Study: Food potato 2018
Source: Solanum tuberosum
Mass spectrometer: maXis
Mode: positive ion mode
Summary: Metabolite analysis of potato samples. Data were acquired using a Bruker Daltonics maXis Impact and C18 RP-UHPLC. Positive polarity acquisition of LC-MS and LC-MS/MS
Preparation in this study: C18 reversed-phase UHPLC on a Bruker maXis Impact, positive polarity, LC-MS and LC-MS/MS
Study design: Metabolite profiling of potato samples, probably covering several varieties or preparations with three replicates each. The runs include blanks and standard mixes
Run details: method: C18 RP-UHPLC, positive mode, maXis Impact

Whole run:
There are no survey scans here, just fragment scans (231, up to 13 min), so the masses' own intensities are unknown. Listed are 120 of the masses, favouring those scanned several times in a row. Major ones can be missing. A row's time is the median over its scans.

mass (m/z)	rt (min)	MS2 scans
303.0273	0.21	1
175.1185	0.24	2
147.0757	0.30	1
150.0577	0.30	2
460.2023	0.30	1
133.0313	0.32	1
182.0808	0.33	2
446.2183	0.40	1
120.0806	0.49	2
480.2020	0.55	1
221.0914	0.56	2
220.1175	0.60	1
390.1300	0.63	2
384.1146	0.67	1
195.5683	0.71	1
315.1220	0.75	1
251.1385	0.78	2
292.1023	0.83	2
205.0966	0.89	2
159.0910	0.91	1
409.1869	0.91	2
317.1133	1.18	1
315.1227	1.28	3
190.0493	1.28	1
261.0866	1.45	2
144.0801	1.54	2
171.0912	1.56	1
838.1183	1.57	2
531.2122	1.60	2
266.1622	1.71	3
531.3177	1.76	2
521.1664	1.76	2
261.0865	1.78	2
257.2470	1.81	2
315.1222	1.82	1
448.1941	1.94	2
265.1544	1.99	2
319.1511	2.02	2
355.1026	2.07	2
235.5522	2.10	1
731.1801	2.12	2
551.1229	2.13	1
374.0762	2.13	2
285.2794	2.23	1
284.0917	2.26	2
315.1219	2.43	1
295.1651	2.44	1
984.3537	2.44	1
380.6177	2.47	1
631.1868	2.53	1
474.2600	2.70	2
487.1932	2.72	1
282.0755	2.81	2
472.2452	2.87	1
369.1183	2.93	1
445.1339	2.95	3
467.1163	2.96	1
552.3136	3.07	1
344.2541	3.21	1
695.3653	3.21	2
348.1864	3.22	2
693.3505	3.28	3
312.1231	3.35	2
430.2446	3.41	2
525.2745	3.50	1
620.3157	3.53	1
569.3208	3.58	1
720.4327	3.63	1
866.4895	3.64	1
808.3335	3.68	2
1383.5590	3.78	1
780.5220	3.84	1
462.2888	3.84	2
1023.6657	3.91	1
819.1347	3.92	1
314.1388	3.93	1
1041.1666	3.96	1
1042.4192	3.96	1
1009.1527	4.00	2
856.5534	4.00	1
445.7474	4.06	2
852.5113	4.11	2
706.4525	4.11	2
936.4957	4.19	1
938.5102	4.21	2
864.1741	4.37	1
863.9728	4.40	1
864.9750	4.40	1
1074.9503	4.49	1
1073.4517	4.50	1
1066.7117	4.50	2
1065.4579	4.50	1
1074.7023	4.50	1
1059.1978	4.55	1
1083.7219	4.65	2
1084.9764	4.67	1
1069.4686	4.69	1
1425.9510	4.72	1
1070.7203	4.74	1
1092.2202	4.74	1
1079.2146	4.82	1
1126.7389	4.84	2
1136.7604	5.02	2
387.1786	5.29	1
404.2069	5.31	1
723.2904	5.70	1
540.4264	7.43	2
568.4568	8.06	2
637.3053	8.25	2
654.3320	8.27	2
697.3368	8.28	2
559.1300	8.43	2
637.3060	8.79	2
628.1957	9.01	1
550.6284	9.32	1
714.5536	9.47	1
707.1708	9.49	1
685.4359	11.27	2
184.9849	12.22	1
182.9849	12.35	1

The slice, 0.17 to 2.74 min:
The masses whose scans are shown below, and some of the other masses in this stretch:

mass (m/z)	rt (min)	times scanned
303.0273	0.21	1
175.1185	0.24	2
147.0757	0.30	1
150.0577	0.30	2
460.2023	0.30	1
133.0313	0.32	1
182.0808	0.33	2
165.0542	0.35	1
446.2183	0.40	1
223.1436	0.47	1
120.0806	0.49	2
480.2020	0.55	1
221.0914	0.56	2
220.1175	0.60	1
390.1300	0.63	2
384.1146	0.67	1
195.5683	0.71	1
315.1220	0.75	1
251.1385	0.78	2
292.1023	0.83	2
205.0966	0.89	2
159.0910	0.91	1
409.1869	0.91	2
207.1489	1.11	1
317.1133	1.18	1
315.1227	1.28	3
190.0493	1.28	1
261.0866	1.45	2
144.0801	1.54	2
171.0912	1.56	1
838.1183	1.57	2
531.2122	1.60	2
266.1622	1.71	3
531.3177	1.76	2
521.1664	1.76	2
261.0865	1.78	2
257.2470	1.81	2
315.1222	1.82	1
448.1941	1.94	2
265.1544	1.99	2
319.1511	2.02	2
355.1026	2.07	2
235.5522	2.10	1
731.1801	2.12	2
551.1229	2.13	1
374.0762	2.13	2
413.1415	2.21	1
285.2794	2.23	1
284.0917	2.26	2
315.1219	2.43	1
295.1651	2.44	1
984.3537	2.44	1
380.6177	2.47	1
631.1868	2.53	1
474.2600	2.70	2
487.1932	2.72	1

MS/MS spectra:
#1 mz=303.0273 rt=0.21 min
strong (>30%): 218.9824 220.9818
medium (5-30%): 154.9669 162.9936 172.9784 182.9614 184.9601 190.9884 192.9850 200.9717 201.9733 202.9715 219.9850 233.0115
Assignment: Likely inorganic or metal-containing ion. Estimated probability 0.80.

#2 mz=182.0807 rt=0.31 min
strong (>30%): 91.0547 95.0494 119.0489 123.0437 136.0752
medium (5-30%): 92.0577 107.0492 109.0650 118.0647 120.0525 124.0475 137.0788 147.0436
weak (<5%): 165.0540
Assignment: C9H11NO3, seen as [M+H]+. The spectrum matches Tyrosine, C(c1ccc(O)cc1)C(N)C(=O)O (MSI level 2). No standard was run, so an isomer is possible.
Peak formulas, by exact mass:
165.0540 C9H9O3+ loss of NH3
147.0436 C9H7O2+ loss of H2O + NH3
136.0752 C8H10NO+ tyrosine immonium
123.0437 C7H7O2+ loss of C2H5NO
119.0489 C8H7O+ loss of CH5NO2
118.0647 C8H8N+ loss of CH2O2 + H2O
109.0650 C7H9O+ (*Cc1ccc(O)cc1)
107.0492 C7H7O+ hydroxybenzyl
95.0494 C6H7O+ (*c1ccc(O)cc1)
91.0547 C7H7+ benzyl/tropylium

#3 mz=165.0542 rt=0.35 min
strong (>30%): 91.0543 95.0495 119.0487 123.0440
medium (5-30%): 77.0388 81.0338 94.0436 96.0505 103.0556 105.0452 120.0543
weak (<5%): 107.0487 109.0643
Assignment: Comes out with scan 2, and the two masses fit one molecule, C9H11NO3, as [M+H]+ there and [M+H-NH3]+ here. That would make the ion C9H9O3+.
Peak formulas, by exact mass:
123.0440 C7H7O2+ loss of C2H2O
119.0487 C8H7O+ loss of CH2O2
109.0643 C7H9O+ loss of C2O2
95.0495 C6H7O+ loss of C3H2O2
91.0543 C7H7+ loss of C2H2O3
81.0338 C5H5O+ loss of C4H4O2
77.0388 C6H5+ loss of C3H4O3

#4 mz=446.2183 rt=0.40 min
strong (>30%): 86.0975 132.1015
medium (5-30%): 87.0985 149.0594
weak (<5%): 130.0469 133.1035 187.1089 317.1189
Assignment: By mass alone: 86.0975 C5H12N+.

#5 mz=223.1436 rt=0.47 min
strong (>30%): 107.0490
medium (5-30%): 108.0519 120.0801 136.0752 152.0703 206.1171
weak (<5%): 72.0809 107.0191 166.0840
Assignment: Composition C12H19N2O2+; not identified further. Estimated probability 1.00.
Peak formulas, by exact mass:
206.1171 C12H16NO2+ loss of NH3
152.0703 C8H10NO2+ loss of C4H9N
136.0752 C8H10NO+ loss of C4H9NO
120.0801 C8H10N+
107.0490 C7H7O+

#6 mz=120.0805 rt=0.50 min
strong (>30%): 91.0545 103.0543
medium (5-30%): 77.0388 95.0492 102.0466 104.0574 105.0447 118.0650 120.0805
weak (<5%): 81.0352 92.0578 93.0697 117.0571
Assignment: Composition C8H10N+; not identified further. Estimated probability 1.00.
Peak formulas, by exact mass:
120.0805 precursor
103.0543 C8H7+ loss of NH3
91.0545 C7H7+ loss of CH3N
77.0388 C6H5+ loss of C2H5N

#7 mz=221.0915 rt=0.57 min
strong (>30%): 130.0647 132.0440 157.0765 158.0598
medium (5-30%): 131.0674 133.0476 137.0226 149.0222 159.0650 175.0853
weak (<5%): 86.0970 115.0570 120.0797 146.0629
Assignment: Ion C11H13N2O3+, likely [M+H]+ of C11H12N2O3; structure open. Estimated probability 0.97.
Structure candidates for C11H12N2O3 [M+H]+, most likely first:
Oxindolylalanine, NC(CC1C(=O)Nc2ccccc21)C(=O)O, p=0.39
2-amino-3-(3-hydroxyindol-3-yl)propanoic acid, NC(CC1(O)C=Nc2ccccc21)C(=O)O, p=0.05
2-(3-amino-2-oxo-3,4-dihydro-1H-quinolin-4-yl)acetic acid, NC1C(=O)Nc2ccccc2C1CC(=O)O, p=0.04
NC1CC2(O)C(O)c3ccccc3N2C1=O (in silico), p=0.03
other, p=0.49
Peak formulas, by exact mass:
175.0853 C10H11N2O+ loss of CH2O2
158.0598 C10H8NO+ loss of CH5NO2
157.0765 C10H9N2+ loss of CH2O2 + H2O
149.0222 C8H5O3+ loss of C3H8N2
137.0226 C7H5O3+ loss of C4H8N2
132.0440 C8H6NO+ loss of C3H7NO2
130.0647 C9H8N+ loss of C2H5NO3
120.0797 C8H10N+

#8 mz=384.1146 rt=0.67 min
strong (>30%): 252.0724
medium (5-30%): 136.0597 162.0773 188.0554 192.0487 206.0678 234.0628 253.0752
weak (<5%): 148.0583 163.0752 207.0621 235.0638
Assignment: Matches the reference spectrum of S-N6-succinyladenosine. Formula C14H17N5O8, ion [M+H]+, structure O=C(O)CC(Nc1ncnc2c1ncn2C1OC(CO)C(O)C1O)C(=O)O. Stereochemistry is not determined.
Peak formulas, by exact mass:
252.0724 C9H10N5O4+ (*n1cnc2c(NC(CC(=O)O)C(=O)O)ncnc21)
192.0487 C6H10NO6+
162.0773 C7H8N5+
136.0597 C4H10NO4+

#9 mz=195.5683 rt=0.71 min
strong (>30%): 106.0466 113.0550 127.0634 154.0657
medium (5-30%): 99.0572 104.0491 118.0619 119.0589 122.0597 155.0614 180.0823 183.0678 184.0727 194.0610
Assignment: No annotation.

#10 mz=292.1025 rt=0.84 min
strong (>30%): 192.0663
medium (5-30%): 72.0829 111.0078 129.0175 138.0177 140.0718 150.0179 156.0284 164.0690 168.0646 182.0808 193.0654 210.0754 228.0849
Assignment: Ion C11H18NO8+, likely [M+H]+ of C11H17NO8; structure open. Estimated probability 1.00. Likely class: Carboxylic acids and derivatives.
Structure candidates for C11H17NO8 [M+H]+, most likely first:
CC(C)C(NC(=O)CC(O)(CC(=O)O)C(=O)O)C(=O)O (in silico), p=0.10
CC(C)C(NC(=O)C(O)(CC(=O)O)CC(=O)O)C(=O)O (in silico), p=0.08
other, p=0.82
Peak formulas, by exact mass:
228.0849 C10H14NO5+ loss of CH2O2 + H2O
210.0754 C10H12NO4+
192.0663 C10H10NO3+
182.0808 C9H12NO3+
168.0646 C8H10NO3+
164.0690 C9H10NO2+
156.0284 C6H6NO4+
150.0179 C7H4NO3+
138.0177 C6H4NO3+
129.0175 C5H5O4+
111.0078 C5H3O3+

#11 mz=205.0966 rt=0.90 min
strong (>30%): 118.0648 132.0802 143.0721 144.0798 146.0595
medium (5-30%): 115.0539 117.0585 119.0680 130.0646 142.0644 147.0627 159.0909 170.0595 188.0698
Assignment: C11H12N2O2, seen as [M+H]+. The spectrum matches Tryptophan, c1(CC(N)C(=O)O)c[nH]c2ccccc12 (MSI level 2).
Peak formulas, by exact mass:
188.0698 C11H10NO2+ loss of NH3
170.0595 C11H8NO+ loss of H2O + NH3
159.0909 C10H11N2+ tryptophan immonium
146.0595 C9H8NO+ loss of C2H5NO
144.0798 C10H10N+ loss of CH3NO2
142.0644 C10H8N+ loss of CH5NO2
132.0802 C9H10N+ (*Cc1c[nH]c2ccccc12)
130.0646 C9H8N+ indolylmethyl (quinolinium)
118.0648 C8H8N+ (*c1c[nH]c2ccccc12)
115.0539 C9H7+ loss of C2H6N2O2

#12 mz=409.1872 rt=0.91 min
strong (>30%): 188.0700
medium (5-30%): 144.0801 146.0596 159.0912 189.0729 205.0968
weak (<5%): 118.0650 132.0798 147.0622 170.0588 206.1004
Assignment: Comes out with scan 11, and the two masses fit one molecule, C11H12N2O2, as [M+H]+ there and [2M+H]+ here. The ion is then C22H25N4O4+.
Peak formulas, by exact mass:
205.0968 C11H13N2O2+
188.0700 C11H10NO2+
159.0912 C10H11N2+
146.0596 C9H8NO+
144.0801 C10H10N+

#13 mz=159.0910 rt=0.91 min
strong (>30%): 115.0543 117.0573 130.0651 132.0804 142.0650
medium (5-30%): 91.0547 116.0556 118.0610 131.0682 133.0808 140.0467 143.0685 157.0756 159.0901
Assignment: Ion C10H11N2+, likely [M+H]+ of C10H10N2; structure open. Estimated probability 0.94.
Structure candidates for C10H10N2 [M+H]+, most likely first:
1,2,3,4-tetrahydropyrrolo[2,3-b]indole, c1ccc2c3c([nH]c2c1)NCC3, p=0.39
3-(aziridin-2-yl)-1H-indole, c1ccc2c(C3CN3)c[nH]c2c1, p=0.10
2-(1H-indol-3-yl)ethanimine, N=CCc1c[nH]c2ccccc12, p=0.06
other, p=0.45
Peak formulas, by exact mass:
159.0901 precursor
142.0650 C10H8N+ loss of NH3
132.0804 C9H10N+ loss of HCN
130.0651 C9H8N+ loss of CH3N
115.0543 C9H7+ loss of CH4N2
91.0547 C7H7+ loss of C3H4N2

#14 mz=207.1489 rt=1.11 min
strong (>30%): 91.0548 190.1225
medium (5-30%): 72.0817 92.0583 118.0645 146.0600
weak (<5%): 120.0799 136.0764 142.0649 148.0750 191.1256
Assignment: Ion C12H19N2O+, likely [M+H]+ of C12H18N2O; structure open. Estimated probability 1.00.
Structure candidates for C12H18N2O [M+H]+, most likely first:
N-(4-aminobutyl)-2-phenylacetamide, NCCCCNC(=O)Cc1ccccc1 (in silico), p=0.21
other, p=0.79
Peak formulas, by exact mass:
190.1225 C12H16NO+ loss of NH3
136.0764 C8H10NO+ loss of C4H9N
120.0799 C8H10N+ loss of C4H9NO
118.0645 C8H8N+ loss of C4H11NO
91.0548 C7H7+
72.0817 C4H10N+

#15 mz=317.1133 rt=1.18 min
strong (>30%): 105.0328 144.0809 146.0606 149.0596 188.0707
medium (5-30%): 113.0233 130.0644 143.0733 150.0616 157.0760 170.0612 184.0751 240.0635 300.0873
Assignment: Tentative composition C16H17N2O5+. Estimated probability 0.61.
Peak formulas, by exact mass:
300.0873 C16H14NO5+ loss of NH3
240.0635 C14H10NO3+ loss of C2H7NO2
188.0707 C11H10NO2+
184.0751 C12H10NO+
157.0760 C10H9N2+
149.0596 C9H9O2+
146.0606 C9H8NO+
144.0809 C10H10N+
130.0644 C9H8N+
113.0233 C5H5O3+
105.0328 C7H5O+

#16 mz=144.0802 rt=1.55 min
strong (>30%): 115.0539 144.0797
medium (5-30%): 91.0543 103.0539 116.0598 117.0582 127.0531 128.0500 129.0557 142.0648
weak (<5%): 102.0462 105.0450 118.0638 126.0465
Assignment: Composition C10H10N+; not identified further. Estimated probability 1.00.
Peak formulas, by exact mass:
144.0797 precursor
128.0500 C9H6N+ loss of CH4
127.0531 C10H7+ loss of NH3
115.0539 C9H7+ loss of CH3N
103.0539 C8H7+ loss of C2H3N
91.0543 C7H7+ loss of C3H3N

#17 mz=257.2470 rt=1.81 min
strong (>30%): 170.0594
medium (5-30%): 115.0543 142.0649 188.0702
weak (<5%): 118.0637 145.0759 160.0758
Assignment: Not annotated.

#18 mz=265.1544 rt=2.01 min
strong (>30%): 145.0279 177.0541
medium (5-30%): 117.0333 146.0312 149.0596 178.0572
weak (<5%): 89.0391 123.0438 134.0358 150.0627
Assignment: C14H20N2O3, seen as [M+H]+. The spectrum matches Feruloylputrescine, C(=Cc1ccc(O)c(OC)c1)C(=O)NCCCCN (MSI level 2).
Peak formulas, by exact mass:
177.0541 C10H9O3+ feruloyl acylium
149.0596 C9H9O2+ (*C=Cc1ccc(O)c(OC)c1)
145.0279 C9H5O2+
117.0333 C8H5O+
89.0391 C7H5+

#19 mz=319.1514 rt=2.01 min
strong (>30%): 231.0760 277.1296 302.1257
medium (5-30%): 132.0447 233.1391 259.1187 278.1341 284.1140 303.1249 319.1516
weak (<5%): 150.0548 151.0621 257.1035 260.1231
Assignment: Tentative composition C14H19N6O3+. This scan alone may not settle the call. Estimated probability 0.75.
Peak formulas, by exact mass:
319.1516 precursor
302.1257 C14H16N5O3+ loss of NH3
284.1140 C14H14N5O2+ loss of H2O + NH3
277.1296 C13H17N4O3+ loss of CH2N2
259.1187 C13H15N4O2+ loss of CH4N2O
257.1035 C13H13N4O2+ loss of CH6N2O
233.1391 C12H17N4O+ loss of C2H2N2O2
231.0760 C12H11N2O3+ loss of C2H8N4
150.0548 C8H8NO2+
132.0447 C8H6NO+

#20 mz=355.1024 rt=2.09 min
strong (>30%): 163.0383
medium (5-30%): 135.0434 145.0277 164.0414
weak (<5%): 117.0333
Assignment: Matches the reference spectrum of Chlorogenic Acid. Formula C16H18O9, ion [M+H]+, structure O=C(C=Cc1ccc(O)c(O)c1)OC1CC(O)(C(=O)O)CC(O)C1O. Ambiguous: Cryptochlorogenic acid (O=C(C=Cc1ccc(O)c(O)c1)OC1C(O)CC(O)(C(=O)O)CC1O) fits too.
Peak formulas, by exact mass:
163.0383 C9H7O3+
145.0277 C9H5O2+
135.0434 C8H7O2+
117.0333 C8H5O+

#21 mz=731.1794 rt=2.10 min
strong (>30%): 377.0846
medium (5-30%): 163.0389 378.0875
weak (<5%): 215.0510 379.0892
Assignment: Elutes with scan 20, and the two masses fit one molecule, C16H18O9, as [M+H]+ there and [2M+Na]+ here. The ion is then C32H36NaO18+.
Peak formulas, by exact mass:
163.0389 C9H7O3+

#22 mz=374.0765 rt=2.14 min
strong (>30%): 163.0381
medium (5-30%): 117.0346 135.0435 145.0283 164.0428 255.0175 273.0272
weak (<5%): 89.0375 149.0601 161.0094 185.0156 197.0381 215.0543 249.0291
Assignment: Not annotated.

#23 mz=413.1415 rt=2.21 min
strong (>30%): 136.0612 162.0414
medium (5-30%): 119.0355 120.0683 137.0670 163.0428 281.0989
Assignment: Level 2: N6-Threonylcarbamoyladenosine | C15H20N6O8 | [M+H]+ | CC(O)C(NC(=O)Nc1ncnc2c1ncn2C1OC(CO)C(O)C1O)C(=O)O Isomers are not excluded.
Peak formulas, by exact mass:
281.0989 C10H13N6O4+ (*n1cnc2c(NC(=O)NC(C(=O)O)C(C)O)ncnc21)
162.0414 C6H4N5O+
119.0355 C5H3N4+

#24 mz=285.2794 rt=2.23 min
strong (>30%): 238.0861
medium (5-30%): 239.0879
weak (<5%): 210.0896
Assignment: Tentative composition C18H37O2+. Some main peaks are unassigned, so the spectrum may be mixed.

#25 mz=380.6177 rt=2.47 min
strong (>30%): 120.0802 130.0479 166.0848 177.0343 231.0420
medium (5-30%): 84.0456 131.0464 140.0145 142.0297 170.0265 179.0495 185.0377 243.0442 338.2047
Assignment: By mass alone: 120.0802 C8H10N+.

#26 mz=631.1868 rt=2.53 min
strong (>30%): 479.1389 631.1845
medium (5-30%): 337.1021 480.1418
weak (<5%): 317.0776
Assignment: Tentative composition C25H36NaO17+. Estimated probability 0.64.

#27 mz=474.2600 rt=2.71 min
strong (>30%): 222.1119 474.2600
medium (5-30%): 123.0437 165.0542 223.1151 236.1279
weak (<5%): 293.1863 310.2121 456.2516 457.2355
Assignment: Likely Di-dihydrocaffeoyl spermidine, O=C(CCc1ccc(O)c(O)c1)NCCCCNCCCNC(=O)CCc1ccc(O)c(O)c1 (C25H35N3O6, [M+H]+). Estimated probability 0.80. Likely class: Phenols.
Structure candidates for C25H35N3O6 [M+H]+, most likely first:
Di-dihydrocaffeoyl spermidine, O=C(CCc1ccc(O)c(O)c1)NCCCCNCCCNC(=O)CCc1ccc(O)c(O)c1, p=0.80
NCCCCN(CCCNC(=O)CCc1ccc(O)c(O)c1)C(=O)CCc1ccc(O)c(O)c1, p=0.06
NCCCNCCCCN(C(=O)CCc1ccc(O)c(O)c1)C(=O)CCc1ccc(O)c(O)c1, p=0.03
NCCCN(CCCCNC(=O)CCc1ccc(O)c(O)c1)C(=O)CCc1ccc(O)c(O)c1, p=0.03
other, p=0.08
Peak formulas, by exact mass:
474.2600 precursor
293.1863 C16H25N2O3+
236.1279 C13H18NO3+ (*CCCCNC(=O)CCc1ccc(O)c(O)c1)
222.1119 C12H16NO3+ (*CCCNC(=O)CCc1ccc(O)c(O)c1)
165.0542 C9H9O3+ (*C(=O)CCc1ccc(O)c(O)c1)
123.0437 C7H7O2+ (*Cc1ccc(O)c(O)c1)

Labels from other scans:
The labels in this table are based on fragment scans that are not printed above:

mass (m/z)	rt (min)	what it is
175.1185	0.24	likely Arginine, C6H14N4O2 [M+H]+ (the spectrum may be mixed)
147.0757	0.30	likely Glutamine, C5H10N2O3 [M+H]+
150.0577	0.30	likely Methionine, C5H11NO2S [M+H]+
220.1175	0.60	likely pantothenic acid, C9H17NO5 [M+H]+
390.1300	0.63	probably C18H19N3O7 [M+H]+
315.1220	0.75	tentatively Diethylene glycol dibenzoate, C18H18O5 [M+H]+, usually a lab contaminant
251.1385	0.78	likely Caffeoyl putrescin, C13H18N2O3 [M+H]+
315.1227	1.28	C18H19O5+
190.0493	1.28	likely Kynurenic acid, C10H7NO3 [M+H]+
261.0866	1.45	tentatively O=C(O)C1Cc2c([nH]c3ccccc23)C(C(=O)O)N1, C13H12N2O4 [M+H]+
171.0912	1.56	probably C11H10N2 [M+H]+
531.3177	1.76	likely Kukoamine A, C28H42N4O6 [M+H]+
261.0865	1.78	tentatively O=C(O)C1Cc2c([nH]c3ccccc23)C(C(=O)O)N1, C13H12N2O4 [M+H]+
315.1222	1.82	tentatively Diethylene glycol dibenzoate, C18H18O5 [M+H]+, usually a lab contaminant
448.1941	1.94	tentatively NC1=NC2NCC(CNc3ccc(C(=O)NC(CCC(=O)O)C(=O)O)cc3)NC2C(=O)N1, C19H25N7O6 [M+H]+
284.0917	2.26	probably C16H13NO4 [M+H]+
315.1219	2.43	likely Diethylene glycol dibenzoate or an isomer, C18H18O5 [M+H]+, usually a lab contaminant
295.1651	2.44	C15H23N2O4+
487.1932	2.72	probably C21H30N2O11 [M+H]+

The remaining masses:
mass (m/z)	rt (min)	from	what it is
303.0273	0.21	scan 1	probably an inorganic or metal-containing ion
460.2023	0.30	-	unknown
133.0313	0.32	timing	probably [M+H-NH3]+ of the molecule that gives 150.0577 (likely Methionine)
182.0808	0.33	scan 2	putatively Tyrosine, C9H11NO3 [M+H]+
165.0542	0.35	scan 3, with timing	probably [M+H-NH3]+ of the molecule that gives 182.0808 (putatively Tyrosine)
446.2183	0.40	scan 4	unknown
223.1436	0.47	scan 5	C12H19N2O2+
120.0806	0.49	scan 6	C8H10N+
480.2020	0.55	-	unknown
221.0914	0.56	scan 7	probably C11H12N2O3 [M+H]+
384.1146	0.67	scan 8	putatively S-N6-succinyladenosine, C14H17N5O8 [M+H]+
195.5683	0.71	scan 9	unknown
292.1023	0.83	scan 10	probably C11H17NO8 [M+H]+
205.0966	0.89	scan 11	putatively Tryptophan, C11H12N2O2 [M+H]+
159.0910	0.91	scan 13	probably C10H10N2 [M+H]+
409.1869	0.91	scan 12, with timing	probably [2M+H]+ of the molecule that gives 205.0966 (putatively Tryptophan)
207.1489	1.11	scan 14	probably C12H18N2O [M+H]+
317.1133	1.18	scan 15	tentatively C16H17N2O5+
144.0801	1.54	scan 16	C10H10N+
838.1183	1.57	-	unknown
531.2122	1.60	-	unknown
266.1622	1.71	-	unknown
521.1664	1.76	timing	probably [2M+H]+ of the molecule that gives 261.0865 (tentatively O=C(O)C1Cc2c([nH]c3ccccc23)C(C(=O)O)N1)
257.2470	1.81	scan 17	unknown
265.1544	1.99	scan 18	putatively Feruloylputrescine, C14H20N2O3 [M+H]+
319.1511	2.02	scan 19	tentatively C14H19N6O3+
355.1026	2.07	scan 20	putatively Chlorogenic Acid or an isomer, C16H18O9 [M+H]+
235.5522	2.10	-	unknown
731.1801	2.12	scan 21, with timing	probably [2M+Na]+ of the molecule that gives 355.1026 (putatively Chlorogenic Acid or an isomer)
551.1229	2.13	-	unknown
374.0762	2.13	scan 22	unknown
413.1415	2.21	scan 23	putatively N6-Threonylcarbamoyladenosine, C15H20N6O8 [M+H]+
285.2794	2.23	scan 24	tentatively C18H37O2+ (the spectrum may be mixed)
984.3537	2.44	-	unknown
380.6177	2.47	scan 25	unknown
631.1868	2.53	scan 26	tentatively C25H36NaO17+
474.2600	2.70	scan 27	likely Di-dihydrocaffeoyl spermidine, C25H35N3O6 [M+H]+

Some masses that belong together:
- At 0.30 min, 2 masses probably come from one molecule, likely Methionine (C5H11NO2S): 150.0577 [M+H]+ and 133.0313 [M+H-NH3]+.
- At 0.33 min, 2 masses probably come from one molecule, putatively Tyrosine (C9H11NO3): 182.0808 [M+H]+ and 165.0542 [M+H-NH3]+.
- At 0.89 min, 2 masses probably come from one molecule, putatively Tryptophan (C11H12N2O2): 205.0966 [M+H]+ and 409.1869 [2M+H]+.
- At 1.78 min, 2 masses probably come from one molecule, tentatively O=C(O)C1Cc2c([nH]c3ccccc23)C(C(=O)O)N1 (C13H12N2O4): 261.0865 [M+H]+ and 521.1664 [2M+H]+.
- At 2.07 min, 2 masses probably come from one molecule, putatively Chlorogenic Acid or an isomer (C16H18O9): 355.1026 [M+H]+ and 731.1801 [2M+Na]+.